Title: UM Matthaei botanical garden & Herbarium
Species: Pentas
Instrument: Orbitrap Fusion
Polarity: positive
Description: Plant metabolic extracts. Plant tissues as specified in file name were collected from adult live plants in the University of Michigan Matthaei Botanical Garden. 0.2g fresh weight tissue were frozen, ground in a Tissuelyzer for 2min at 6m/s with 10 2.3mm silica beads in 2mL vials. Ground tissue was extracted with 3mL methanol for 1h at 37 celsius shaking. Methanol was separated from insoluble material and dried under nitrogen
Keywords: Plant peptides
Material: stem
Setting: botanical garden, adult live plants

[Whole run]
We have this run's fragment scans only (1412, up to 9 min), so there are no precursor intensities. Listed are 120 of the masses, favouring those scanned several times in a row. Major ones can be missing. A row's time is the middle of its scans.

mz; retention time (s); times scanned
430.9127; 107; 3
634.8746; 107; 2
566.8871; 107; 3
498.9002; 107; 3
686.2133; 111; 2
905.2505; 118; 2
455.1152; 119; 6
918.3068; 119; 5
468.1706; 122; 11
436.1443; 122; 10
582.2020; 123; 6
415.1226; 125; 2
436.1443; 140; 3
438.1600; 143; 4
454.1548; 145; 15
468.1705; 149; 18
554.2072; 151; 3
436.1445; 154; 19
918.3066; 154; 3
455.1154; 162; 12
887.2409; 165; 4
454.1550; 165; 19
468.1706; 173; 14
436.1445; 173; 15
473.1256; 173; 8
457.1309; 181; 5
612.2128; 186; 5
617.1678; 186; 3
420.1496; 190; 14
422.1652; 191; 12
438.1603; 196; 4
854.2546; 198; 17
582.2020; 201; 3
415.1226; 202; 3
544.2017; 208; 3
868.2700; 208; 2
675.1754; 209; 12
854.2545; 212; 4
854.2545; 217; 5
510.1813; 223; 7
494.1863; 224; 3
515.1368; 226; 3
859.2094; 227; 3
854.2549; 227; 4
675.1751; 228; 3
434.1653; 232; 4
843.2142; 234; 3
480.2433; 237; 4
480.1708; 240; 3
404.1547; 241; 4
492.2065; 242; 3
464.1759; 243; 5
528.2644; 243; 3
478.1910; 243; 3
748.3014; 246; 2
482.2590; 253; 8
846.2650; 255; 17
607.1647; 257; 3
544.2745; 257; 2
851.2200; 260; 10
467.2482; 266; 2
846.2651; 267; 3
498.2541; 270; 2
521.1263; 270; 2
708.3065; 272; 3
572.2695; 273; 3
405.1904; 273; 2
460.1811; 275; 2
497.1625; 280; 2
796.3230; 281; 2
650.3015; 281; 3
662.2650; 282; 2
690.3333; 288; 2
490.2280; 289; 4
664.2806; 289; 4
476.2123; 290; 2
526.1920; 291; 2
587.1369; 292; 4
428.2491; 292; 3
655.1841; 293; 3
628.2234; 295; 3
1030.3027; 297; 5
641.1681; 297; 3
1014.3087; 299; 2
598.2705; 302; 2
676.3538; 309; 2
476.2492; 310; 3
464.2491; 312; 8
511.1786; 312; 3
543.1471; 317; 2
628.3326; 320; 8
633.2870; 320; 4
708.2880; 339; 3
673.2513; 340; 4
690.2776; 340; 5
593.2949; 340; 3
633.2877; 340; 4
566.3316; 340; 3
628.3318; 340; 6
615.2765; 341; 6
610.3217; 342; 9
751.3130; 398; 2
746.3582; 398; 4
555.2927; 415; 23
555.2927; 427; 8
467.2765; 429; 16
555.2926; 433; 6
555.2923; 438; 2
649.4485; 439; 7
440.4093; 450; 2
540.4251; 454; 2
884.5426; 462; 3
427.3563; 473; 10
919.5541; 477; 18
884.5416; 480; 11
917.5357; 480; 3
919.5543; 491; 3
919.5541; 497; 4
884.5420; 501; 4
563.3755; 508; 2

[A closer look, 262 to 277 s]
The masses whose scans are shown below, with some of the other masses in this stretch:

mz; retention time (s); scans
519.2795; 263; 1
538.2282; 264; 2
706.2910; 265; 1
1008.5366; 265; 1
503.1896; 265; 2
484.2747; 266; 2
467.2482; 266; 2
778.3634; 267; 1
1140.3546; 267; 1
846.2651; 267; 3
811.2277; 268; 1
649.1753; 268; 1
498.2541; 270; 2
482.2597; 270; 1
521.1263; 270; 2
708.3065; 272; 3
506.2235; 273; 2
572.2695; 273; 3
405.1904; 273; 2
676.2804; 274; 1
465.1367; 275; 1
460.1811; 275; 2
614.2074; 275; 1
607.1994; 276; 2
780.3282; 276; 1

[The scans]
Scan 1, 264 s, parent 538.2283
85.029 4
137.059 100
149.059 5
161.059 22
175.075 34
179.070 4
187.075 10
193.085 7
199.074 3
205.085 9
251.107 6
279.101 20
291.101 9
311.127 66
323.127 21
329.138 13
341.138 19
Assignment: [M+NH4]+ of C26H32O11; a weak lead is COc1cc(C2Oc3c(OC)cc(C=CCO)cc3C2COC2OC(CO)C(O)C(O)C2O)ccc1O or something close to it.
Peaks: 137.059 C8H9O2+; 149.059 C9H9O2+; 161.059 C10H9O2+; 175.075 C11H11O2+; 187.075 C12H11O2+; 193.085 C11H13O3+; 205.085 C12H13O3+; 251.107 C17H15O2+; 279.101 C18H15O3+; 291.101 C19H15O3+; 311.127 C19H19O4+; 329.138 C19H21O5+; 341.138 C20H21O5+

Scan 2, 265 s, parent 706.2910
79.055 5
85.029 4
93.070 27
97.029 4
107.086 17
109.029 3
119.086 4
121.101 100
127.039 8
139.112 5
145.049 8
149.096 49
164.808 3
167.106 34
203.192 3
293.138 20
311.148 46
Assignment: C31H48NO17+; most likely C31H44O17 as [M+NH4]+. No structure assigned.
Peaks: 79.055 C6H7+; 93.070 C7H9+; 97.029 C5H5O2+; 107.086 C8H11+; 121.101 C9H13+; 127.039 C6H7O3+; 139.112 C9H15O+; 145.049 C6H9O4+; 149.096 C10H13O+; 167.106 C10H15O2+; 293.138 C16H21O5+; 311.148 C16H23O6+

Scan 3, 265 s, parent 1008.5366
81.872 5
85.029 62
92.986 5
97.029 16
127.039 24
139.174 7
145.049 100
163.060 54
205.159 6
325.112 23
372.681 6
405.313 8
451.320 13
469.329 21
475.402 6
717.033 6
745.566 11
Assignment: C48H82NO21+; most likely C48H78O21 as [M+NH4]+. No structure assigned.
Peaks: 85.029 C4H5O2+; 97.029 C5H5O2+; 127.039 C6H7O3+; 145.049 C6H9O4+; 163.060 C6H11O5+; 205.159 C14H21O+; 325.112 C12H21O10+; 405.313 C29H41O+; 451.320 C30H43O3+; 469.329 C30H45O4+

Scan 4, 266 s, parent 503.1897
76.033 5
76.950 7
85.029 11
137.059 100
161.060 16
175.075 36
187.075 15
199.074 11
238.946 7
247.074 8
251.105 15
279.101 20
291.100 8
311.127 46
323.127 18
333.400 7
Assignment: Comes out with scan 1, and the two masses fit one molecule, C26H32O11, as [M+NH4]+ there and [M+H-H2O]+ here. That would make the ion C26H31O10+.
Peaks: 85.029 C4H5O2+; 137.059 C8H9O2+; 161.060 C10H9O2+; 175.075 C11H11O2+; 187.075 C12H11O2+; 247.074 C17H11O2+; 279.101 C18H15O3+; 311.127 C19H19O4+; 323.127 C20H19O4+

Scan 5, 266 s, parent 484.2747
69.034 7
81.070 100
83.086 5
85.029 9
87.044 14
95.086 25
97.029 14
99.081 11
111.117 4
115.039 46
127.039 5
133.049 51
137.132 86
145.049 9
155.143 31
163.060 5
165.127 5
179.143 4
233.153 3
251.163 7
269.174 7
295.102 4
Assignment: C21H42NO11+; most likely C21H38O11 as [M+NH4]+. No structure assigned.
Peaks: 69.034 C4H5O+; 81.070 C6H9+; 83.086 C6H11+; 85.029 C4H5O2+; 87.044 C4H7O2+; 95.086 C7H11+; 97.029 C5H5O2+; 99.081 C6H11O+; 111.117 C8H15+; 115.039 C5H7O3+; 127.039 C6H7O3+; 133.049 C5H9O4+; 137.132 C10H17+; 145.049 C6H9O4+; 155.143 C10H19O+; 163.060 C6H11O5+; 165.127 C11H17O+; 179.143 C12H19O+

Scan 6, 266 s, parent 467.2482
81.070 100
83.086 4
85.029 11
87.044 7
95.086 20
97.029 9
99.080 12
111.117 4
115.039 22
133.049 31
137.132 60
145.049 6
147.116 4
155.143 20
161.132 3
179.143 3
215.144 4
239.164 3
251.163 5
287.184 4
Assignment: Comes out with scan 5, and together they fit one molecule, C21H38O11, as [M+NH4]+ there and [M+H]+ here. The ion is then C21H39O11+.
Peaks: 81.070 C6H9+; 85.029 C4H5O2+; 87.044 C4H7O2+; 95.086 C7H11+; 97.029 C5H5O2+; 99.080 C6H11O+; 111.117 C8H15+; 115.039 C5H7O3+; 133.049 C5H9O4+; 137.132 C10H17+; 145.049 C6H9O4+; 147.116 C11H15+; 155.143 C10H19O+; 215.144 C15H19O+; 251.163 C15H23O3+

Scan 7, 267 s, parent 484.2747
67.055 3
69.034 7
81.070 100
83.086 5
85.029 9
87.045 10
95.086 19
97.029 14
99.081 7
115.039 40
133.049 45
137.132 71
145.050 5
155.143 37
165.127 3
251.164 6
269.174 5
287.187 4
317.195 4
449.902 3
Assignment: C21H42NO11+; most likely C21H38O11 as [M+NH4]+. No structure assigned.
Peaks: 69.034 C4H5O+; 81.070 C6H9+; 83.086 C6H11+; 85.029 C4H5O2+; 87.045 C4H7O2+; 95.086 C7H11+; 97.029 C5H5O2+; 99.081 C6H11O+; 115.039 C5H7O3+; 133.049 C5H9O4+; 137.132 C10H17+; 145.050 C6H9O4+; 155.143 C10H19O+; 251.164 C15H23O3+

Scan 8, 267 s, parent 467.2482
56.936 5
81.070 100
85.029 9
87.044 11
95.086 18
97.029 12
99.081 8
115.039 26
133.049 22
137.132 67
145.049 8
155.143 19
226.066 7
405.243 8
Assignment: Appears at about the same time as scan 5, and the two masses fit one molecule, C21H38O11, as [M+NH4]+ there and [M+H]+ here. So this ion is probably C21H39O11+.
Peaks: 81.070 C6H9+; 85.029 C4H5O2+; 87.044 C4H7O2+; 95.086 C7H11+; 97.029 C5H5O2+; 99.081 C6H11O+; 115.039 C5H7O3+; 133.049 C5H9O4+; 137.132 C10H17+; 145.049 C6H9O4+; 155.143 C10H19O+

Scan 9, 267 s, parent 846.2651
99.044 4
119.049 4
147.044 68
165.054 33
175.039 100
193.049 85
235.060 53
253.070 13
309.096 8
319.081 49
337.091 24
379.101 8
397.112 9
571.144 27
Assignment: [M+NH4]+ of C36H44O22; a weak lead is CC(=O)OCC1=CC(O)C2C(C(=O)OC3C(OC4OC=C5C(=O)OC6C=C(COC(C)=O)C4C56)OC(CO)C(O)C3O)=COC(OC3OC(CO)C(O)C(O)C3O)C12 or something close to it.
Ranked candidates for C36H44O22 [M+NH4]+: CC(=O)OCC1=CC(O)C2C(C(=O)OC3C(OC4OC=C5C(=O)OC6C=C(COC(C)=O)C4C56)OC(CO)C(O)C3O)=COC(OC3OC(CO)C(O)C(O)C3O)C12: 38%; CC(=O)OCC1=CC(O)C2C(C(=O)OCC3OC(OC4OC=C5C(=O)OC6C=C(COC(C)=O)C4C56)C(O)C(O)C3O)=COC(OC3OC(CO)C(O)C(O)C3O)C12: 23%; something else: 39%
Peaks: 119.049 C8H7O+; 147.044 C9H7O2+; 165.054 C9H9O3+; 175.039 C10H7O3+; 193.049 C10H9O4+; 235.060 C12H11O5+; 253.070 C12H13O6+; 309.096 C15H17O7+; 319.081 C16H15O7+; 337.091 C16H17O8+; 379.101 C18H19O9+; 397.112 C18H21O10+

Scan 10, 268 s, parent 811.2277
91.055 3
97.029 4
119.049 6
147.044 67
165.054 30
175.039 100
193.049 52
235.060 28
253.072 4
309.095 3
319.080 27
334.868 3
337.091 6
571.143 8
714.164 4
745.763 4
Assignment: Elutes with scan 9, and together they fit one molecule, C36H44O22, as [M+NH4]+ there and [M+H-H2O]+ here. The ion is then C36H43O21+.
Peaks: 119.049 C8H7O+; 147.044 C9H7O2+; 165.054 C9H9O3+; 175.039 C10H7O3+; 193.049 C10H9O4+; 235.060 C12H11O5+; 319.080 C16H15O7+; 337.091 C16H17O8+; 571.143 C28H27O13+

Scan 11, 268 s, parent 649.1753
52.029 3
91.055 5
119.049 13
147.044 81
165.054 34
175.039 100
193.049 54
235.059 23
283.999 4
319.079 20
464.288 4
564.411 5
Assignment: Best ion formula, uncertain: C30H33O16+.
Peaks: 91.055 C7H7+; 119.049 C8H7O+; 147.044 C9H7O2+; 165.054 C9H9O3+; 175.039 C10H7O3+; 193.049 C10H9O4+; 235.059 C12H11O5+; 319.079 C16H15O7+

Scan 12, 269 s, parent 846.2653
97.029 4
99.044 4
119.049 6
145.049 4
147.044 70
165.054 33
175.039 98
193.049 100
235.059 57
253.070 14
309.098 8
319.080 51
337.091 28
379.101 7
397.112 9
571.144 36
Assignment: [M+NH4]+ of C36H44O22; a weak lead is CC(=O)OCC1=CC(O)C2C(C(=O)OC3C(OC4OC=C5C(=O)OC6C=C(COC(C)=O)C4C56)OC(CO)C(O)C3O)=COC(OC3OC(CO)C(O)C(O)C3O)C12 or something close to it.
Ranked candidates for C36H44O22 [M+NH4]+: CC(=O)OCC1=CC(O)C2C(C(=O)OC3C(OC4OC=C5C(=O)OC6C=C(COC(C)=O)C4C56)OC(CO)C(O)C3O)=COC(OC3OC(CO)C(O)C(O)C3O)C12: 38%; CC(=O)OCC1=CC(O)C2C(C(=O)OCC3OC(OC4OC=C5C(=O)OC6C=C(COC(C)=O)C4C56)C(O)C(O)C3O)=COC(OC3OC(CO)C(O)C(O)C3O)C12: 23%; something else: 39%
Peaks: 119.049 C8H7O+; 145.049 C6H9O4+; 147.044 C9H7O2+; 165.054 C9H9O3+; 175.039 C10H7O3+; 193.049 C10H9O4+; 235.059 C12H11O5+; 253.070 C12H13O6+; 309.098 C15H17O7+; 319.080 C16H15O7+; 337.091 C16H17O8+; 379.101 C18H19O9+; 397.112 C18H21O10+

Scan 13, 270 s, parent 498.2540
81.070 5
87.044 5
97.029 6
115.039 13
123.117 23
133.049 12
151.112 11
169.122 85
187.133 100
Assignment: C21H40NO12+; most likely C21H36O12 as [M+NH4]+. No structure assigned.
Peaks: 81.070 C6H9+; 87.044 C4H7O2+; 97.029 C5H5O2+; 115.039 C5H7O3+; 123.117 C9H15+; 133.049 C5H9O4+; 151.112 C10H15O+; 169.122 C10H17O2+; 187.133 C10H19O3+

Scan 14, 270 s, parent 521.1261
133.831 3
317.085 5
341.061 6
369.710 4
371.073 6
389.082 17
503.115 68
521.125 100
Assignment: Best ion formula, uncertain: C22H26NaO13+.
Peaks: 317.085 C13H17O9+; 341.061 C16H14NaO7+; 371.073 C17H16NaO8+; 389.082 C17H18NaO9+; 503.115 C22H24NaO12+ (loss of H2O); 521.125 C22H26NaO13+ precursor

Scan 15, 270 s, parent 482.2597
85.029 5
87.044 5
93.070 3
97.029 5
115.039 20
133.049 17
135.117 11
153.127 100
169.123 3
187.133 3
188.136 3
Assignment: C21H40NO11+; most likely C21H36O11 as [M+NH4]+. No structure assigned.
Ranked candidates for C21H36O11 [M+NH4]+: C=CC1(C)CCC(C(C)(C)OC2OC(COC3OCC(O)(CO)C3O)C(O)C(O)C2O)O1: 13%; CC1(C)C2CCC(O)(COC3OC(COC4OCC(O)(CO)C4O)C(O)C(O)C3O)C1C2: 4%; CC1(C)OC2(C)CCC1CC2OC1OC(COC2OCC(O)(CO)C2O)C(O)C(O)C1O: 4%; Linalool oxide D 3-[apiosyl-(1->6)-glucoside], C=CC1(C)CCC(OC2OC(COC3OCC(O)(CO)C3O)C(O)C(O)C2O)C(C)(C)O1: 4%; something else: 75%
Peaks: 85.029 C4H5O2+; 87.044 C4H7O2+; 97.029 C5H5O2+; 115.039 C5H7O3+; 133.049 C5H9O4+; 135.117 C10H15+; 153.127 C10H17O+

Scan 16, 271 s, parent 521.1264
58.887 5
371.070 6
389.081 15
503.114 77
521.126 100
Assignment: Best ion formula, uncertain: C22H26NaO13+.
Peaks: 503.114 C22H24NaO12+ (loss of H2O); 521.126 C22H26NaO13+ precursor

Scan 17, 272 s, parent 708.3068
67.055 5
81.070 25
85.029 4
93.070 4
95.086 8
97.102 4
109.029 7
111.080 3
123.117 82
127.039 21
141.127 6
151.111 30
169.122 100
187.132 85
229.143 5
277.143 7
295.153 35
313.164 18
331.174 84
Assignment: C31H50NO17+; most likely C31H46O17 as [M+NH4]+. No structure assigned.
Peaks: 67.055 C5H7+; 81.070 C6H9+; 93.070 C7H9+; 95.086 C7H11+; 97.102 C7H13+; 109.029 C6H5O2+; 123.117 C9H15+; 127.039 C6H7O3+; 141.127 C9H17O+; 151.111 C10H15O+; 169.122 C10H17O2+; 187.132 C10H19O3+; 229.143 C12H21O4+; 277.143 C16H21O4+; 295.153 C16H23O5+; 313.164 C16H25O6+; 331.174 C16H27O7+

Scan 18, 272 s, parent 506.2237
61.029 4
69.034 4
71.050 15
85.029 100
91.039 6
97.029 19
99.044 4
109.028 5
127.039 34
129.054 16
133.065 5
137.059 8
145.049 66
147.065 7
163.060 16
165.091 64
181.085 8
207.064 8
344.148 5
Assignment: Level 3: related to the [M+NH4]+ ion of a known compound, C=CCc1ccc(OC2OC(COC3OC(CO)C(O)C(O)C3O)C(O)C(O)C2O)c(O)c1, with +CH2 (+14.0157 Da). Formula C22H32O12, [M+NH4]+. Likely change: one more CH2 (methylated form or homolog). The formula is firmer than the structure.
Peaks: 71.050 C4H7O+; 85.029 C4H5O2+; 91.039 C3H7O3+; 97.029 C5H5O2+; 99.044 C5H7O2+; 109.028 C6H5O2+; 127.039 C6H7O3+; 129.054 C6H9O3+; 133.065 C9H9O+; 137.059 C8H9O2+; 145.049 C6H9O4+; 163.060 C6H11O5+; 165.091 C10H13O2+

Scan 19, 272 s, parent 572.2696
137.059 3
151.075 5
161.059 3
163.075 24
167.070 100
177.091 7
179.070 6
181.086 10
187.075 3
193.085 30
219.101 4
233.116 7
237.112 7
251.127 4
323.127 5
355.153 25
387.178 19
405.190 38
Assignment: [M+NH4]+ of C27H38O12; a weak lead is Ssioriside, COc1cc(CC(CO)C(COC2OCC(O)C(O)C2O)Cc2cc(OC)c(O)c(OC)c2)cc(OC)c1O or something close to it. Class: Lignan glycosides.
Peaks: 151.075 C9H11O2+; 163.075 C10H11O2+; 167.070 C9H11O3+; 177.091 C11H13O2+; 179.070 C10H11O3+; 181.086 C10H13O3+; 193.085 C11H13O3+; 219.101 C13H15O3+; 233.116 C14H17O3+; 237.112 C13H17O4+; 405.190 C22H29O7+

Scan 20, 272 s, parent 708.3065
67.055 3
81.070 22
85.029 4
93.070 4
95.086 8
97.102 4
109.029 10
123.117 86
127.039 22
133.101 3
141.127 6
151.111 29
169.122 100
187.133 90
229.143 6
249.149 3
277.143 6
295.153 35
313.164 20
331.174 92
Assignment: C31H50NO17+; most likely C31H46O17 as [M+NH4]+. No structure assigned.
Peaks: 81.070 C6H9+; 85.029 C4H5O2+; 95.086 C7H11+; 97.102 C7H13+; 109.029 C6H5O2+; 123.117 C9H15+; 127.039 C6H7O3+; 141.127 C9H17O+; 151.111 C10H15O+; 169.122 C10H17O2+; 187.133 C10H19O3+; 229.143 C12H21O4+; 277.143 C16H21O4+; 295.153 C16H23O5+; 313.164 C16H25O6+; 331.174 C16H27O7+

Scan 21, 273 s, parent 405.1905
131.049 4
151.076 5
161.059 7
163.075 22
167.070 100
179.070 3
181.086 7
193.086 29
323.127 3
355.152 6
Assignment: The ion is C22H29O7+.
Peaks: 131.049 C9H7O+; 151.076 C9H11O2+; 161.059 C10H9O2+; 163.075 C10H11O2+; 167.070 C9H11O3+; 181.086 C10H13O3+; 193.086 C11H13O3+; 355.152 C21H23O5+

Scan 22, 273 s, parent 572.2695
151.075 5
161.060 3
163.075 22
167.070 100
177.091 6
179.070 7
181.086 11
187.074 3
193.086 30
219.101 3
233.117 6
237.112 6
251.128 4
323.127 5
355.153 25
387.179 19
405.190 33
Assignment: [M+NH4]+ of C27H38O12; a weak lead is Ssioriside, COc1cc(CC(CO)C(COC2OCC(O)C(O)C2O)Cc2cc(OC)c(O)c(OC)c2)cc(OC)c1O or something close to it.
Peaks: 151.075 C9H11O2+; 163.075 C10H11O2+; 167.070 C9H11O3+; 177.091 C11H13O2+; 179.070 C10H11O3+; 181.086 C10H13O3+; 193.086 C11H13O3+; 233.117 C14H17O3+; 237.112 C13H17O4+; 405.190 C22H29O7+

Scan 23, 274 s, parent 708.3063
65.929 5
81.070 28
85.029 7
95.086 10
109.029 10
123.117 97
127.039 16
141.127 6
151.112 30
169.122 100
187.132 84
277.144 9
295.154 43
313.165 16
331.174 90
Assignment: C31H50NO17+; most likely C31H46O17 as [M+NH4]+. No structure assigned.
Peaks: 81.070 C6H9+; 85.029 C4H5O2+; 95.086 C7H11+; 109.029 C6H5O2+; 123.117 C9H15+; 127.039 C6H7O3+; 141.127 C9H17O+; 151.112 C10H15O+; 169.122 C10H17O2+; 187.132 C10H19O3+; 295.154 C16H23O5+; 313.165 C16H25O6+; 331.174 C16H27O7+

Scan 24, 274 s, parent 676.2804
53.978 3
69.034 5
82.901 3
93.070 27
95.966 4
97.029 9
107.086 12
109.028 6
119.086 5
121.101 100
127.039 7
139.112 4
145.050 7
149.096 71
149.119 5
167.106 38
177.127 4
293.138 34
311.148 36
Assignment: C30H46NO16+; most likely C30H42O16 as [M+NH4]+. No structure assigned.
Peaks: 69.034 C4H5O+; 93.070 C7H9+; 97.029 C5H5O2+; 107.086 C8H11+; 109.028 C6H5O2+; 119.086 C9H11+; 121.101 C9H13+; 127.039 C6H7O3+; 139.112 C9H15O+; 145.050 C6H9O4+; 149.096 C10H13O+; 167.106 C10H15O2+; 293.138 C16H21O5+; 311.148 C16H23O6+

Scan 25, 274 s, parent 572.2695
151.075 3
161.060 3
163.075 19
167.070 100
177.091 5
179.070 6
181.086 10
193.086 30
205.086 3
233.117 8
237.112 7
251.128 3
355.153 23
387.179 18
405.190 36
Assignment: [M+NH4]+ of C27H38O12; a weak lead is Ssioriside, COc1cc(CC(CO)C(COC2OCC(O)C(O)C2O)Cc2cc(OC)c(O)c(OC)c2)cc(OC)c1O or something close to it.
Peaks: 163.075 C10H11O2+; 167.070 C9H11O3+; 177.091 C11H13O2+; 179.070 C10H11O3+; 181.086 C10H13O3+; 193.086 C11H13O3+; 233.117 C14H17O3+; 237.112 C13H17O4+; 405.190 C22H29O7+

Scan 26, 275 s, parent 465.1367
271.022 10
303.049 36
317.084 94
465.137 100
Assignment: C20H26NaO11+; most likely C20H26O11 as [M+Na]+. No structure assigned.
Ranked candidates for C20H26O11 [M+Na]+: O=C(C=Cc1ccccc1)OC1OC(COC2OCC(O)C(O)C2O)C(O)C(O)C1O: 17%; 1-O-E-Cinnamoyl-(6-arabinosylglucose), O=C(C=Cc1ccccc1)OC1OC(COC2OC(CO)C(O)C2O)C(O)C(O)C1O: 6%; something else: 77%
Peaks: 271.022 C12H8NaO6+; 317.084 C11H18NaO9+; 465.137 C20H26NaO11+ precursor

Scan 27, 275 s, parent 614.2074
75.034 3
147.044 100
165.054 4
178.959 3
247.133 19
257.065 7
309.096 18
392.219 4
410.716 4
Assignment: C27H36NO15+; most likely C27H32O15 as [M+NH4]+. No structure assigned.
Peaks: 147.044 C9H7O2+; 247.133 C15H19O3+; 257.065 C11H13O7+; 309.096 C15H17O7+

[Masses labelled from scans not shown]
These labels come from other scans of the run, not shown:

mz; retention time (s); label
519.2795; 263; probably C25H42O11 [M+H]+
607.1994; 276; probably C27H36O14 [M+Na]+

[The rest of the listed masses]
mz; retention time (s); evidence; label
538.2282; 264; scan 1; tentatively COc1cc(C2Oc3c(OC)cc(C=CCO)cc3C2COC2OC(CO)C(O)C(O)C2O)ccc1O or an isomer, C26H32O11 [M+NH4]+
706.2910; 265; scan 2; probably C31H44O17 [M+NH4]+
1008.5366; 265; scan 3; probably C48H78O21 [M+NH4]+
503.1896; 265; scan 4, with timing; probably [M+H-H2O]+ of the molecule that gives 538.2282 (C26H32O11)
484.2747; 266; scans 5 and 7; probably C21H38O11 [M+NH4]+
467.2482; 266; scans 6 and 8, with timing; probably [M+H]+ of the molecule that gives 484.2747 (C21H38O11)
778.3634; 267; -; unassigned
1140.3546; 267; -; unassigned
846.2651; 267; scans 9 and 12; tentatively CC(=O)OCC1=CC(O)C2C(C(=O)OC3C(OC4OC=C5C(=O)OC6C=C(COC(C)=O)C4C56)OC(CO)C(O)C3O)=COC(OC3OC(CO)C(O)C(O)C3O)C12 or an isomer, C36H44O22 [M+NH4]+
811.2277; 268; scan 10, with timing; probably [M+H-H2O]+ of the molecule that gives 846.2651 (C36H44O22)
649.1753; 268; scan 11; tentatively C30H33O16+
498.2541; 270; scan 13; probably C21H36O12 [M+NH4]+
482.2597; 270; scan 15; probably C21H36O11 [M+NH4]+
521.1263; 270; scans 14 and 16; tentatively C22H26NaO13+
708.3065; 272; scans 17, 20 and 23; probably C31H46O17 [M+NH4]+
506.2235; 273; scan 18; probably C22H32O12 [M+NH4]+
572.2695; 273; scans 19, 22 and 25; tentatively Ssioriside or an isomer, C27H38O12 [M+NH4]+
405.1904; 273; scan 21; C22H29O7+
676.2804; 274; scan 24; probably C30H42O16 [M+NH4]+
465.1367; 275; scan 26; probably C20H26O11 [M+Na]+
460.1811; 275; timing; probably [M+NH4]+ of the molecule that gives 465.1367 (C20H26O11)
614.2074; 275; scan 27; probably C27H32O15 [M+NH4]+
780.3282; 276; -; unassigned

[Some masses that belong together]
- At 264 s, 2 masses probably come from one molecule, tentatively COc1cc(C2Oc3c(OC)cc(C=CCO)cc3C2COC2OC(CO)C(O)C(O)C2O)ccc1O or an isomer (C26H32O11): 538.2282 [M+NH4]+ and 503.1896 [M+H-H2O]+.
- At 266 s, 2 masses probably come from one molecule, C21H38O11: 484.2747 [M+NH4]+ and 467.2482 [M+H]+.
- At 267 s, 2 masses probably come from one molecule, tentatively CC(=O)OCC1=CC(O)C2C(C(=O)OC3C(OC4OC=C5C(=O)OC6C=C(COC(C)=O)C4C56)OC(CO)C(O)C3O)=COC(OC3OC(CO)C(O)C(O)C3O)C12 or an isomer (C36H44O22): 846.2651 [M+NH4]+ and 811.2277 [M+H-H2O]+.
- At 275 s, 2 masses probably come from one molecule, C20H26O11: 465.1367 [M+Na]+ and 460.1811 [M+NH4]+.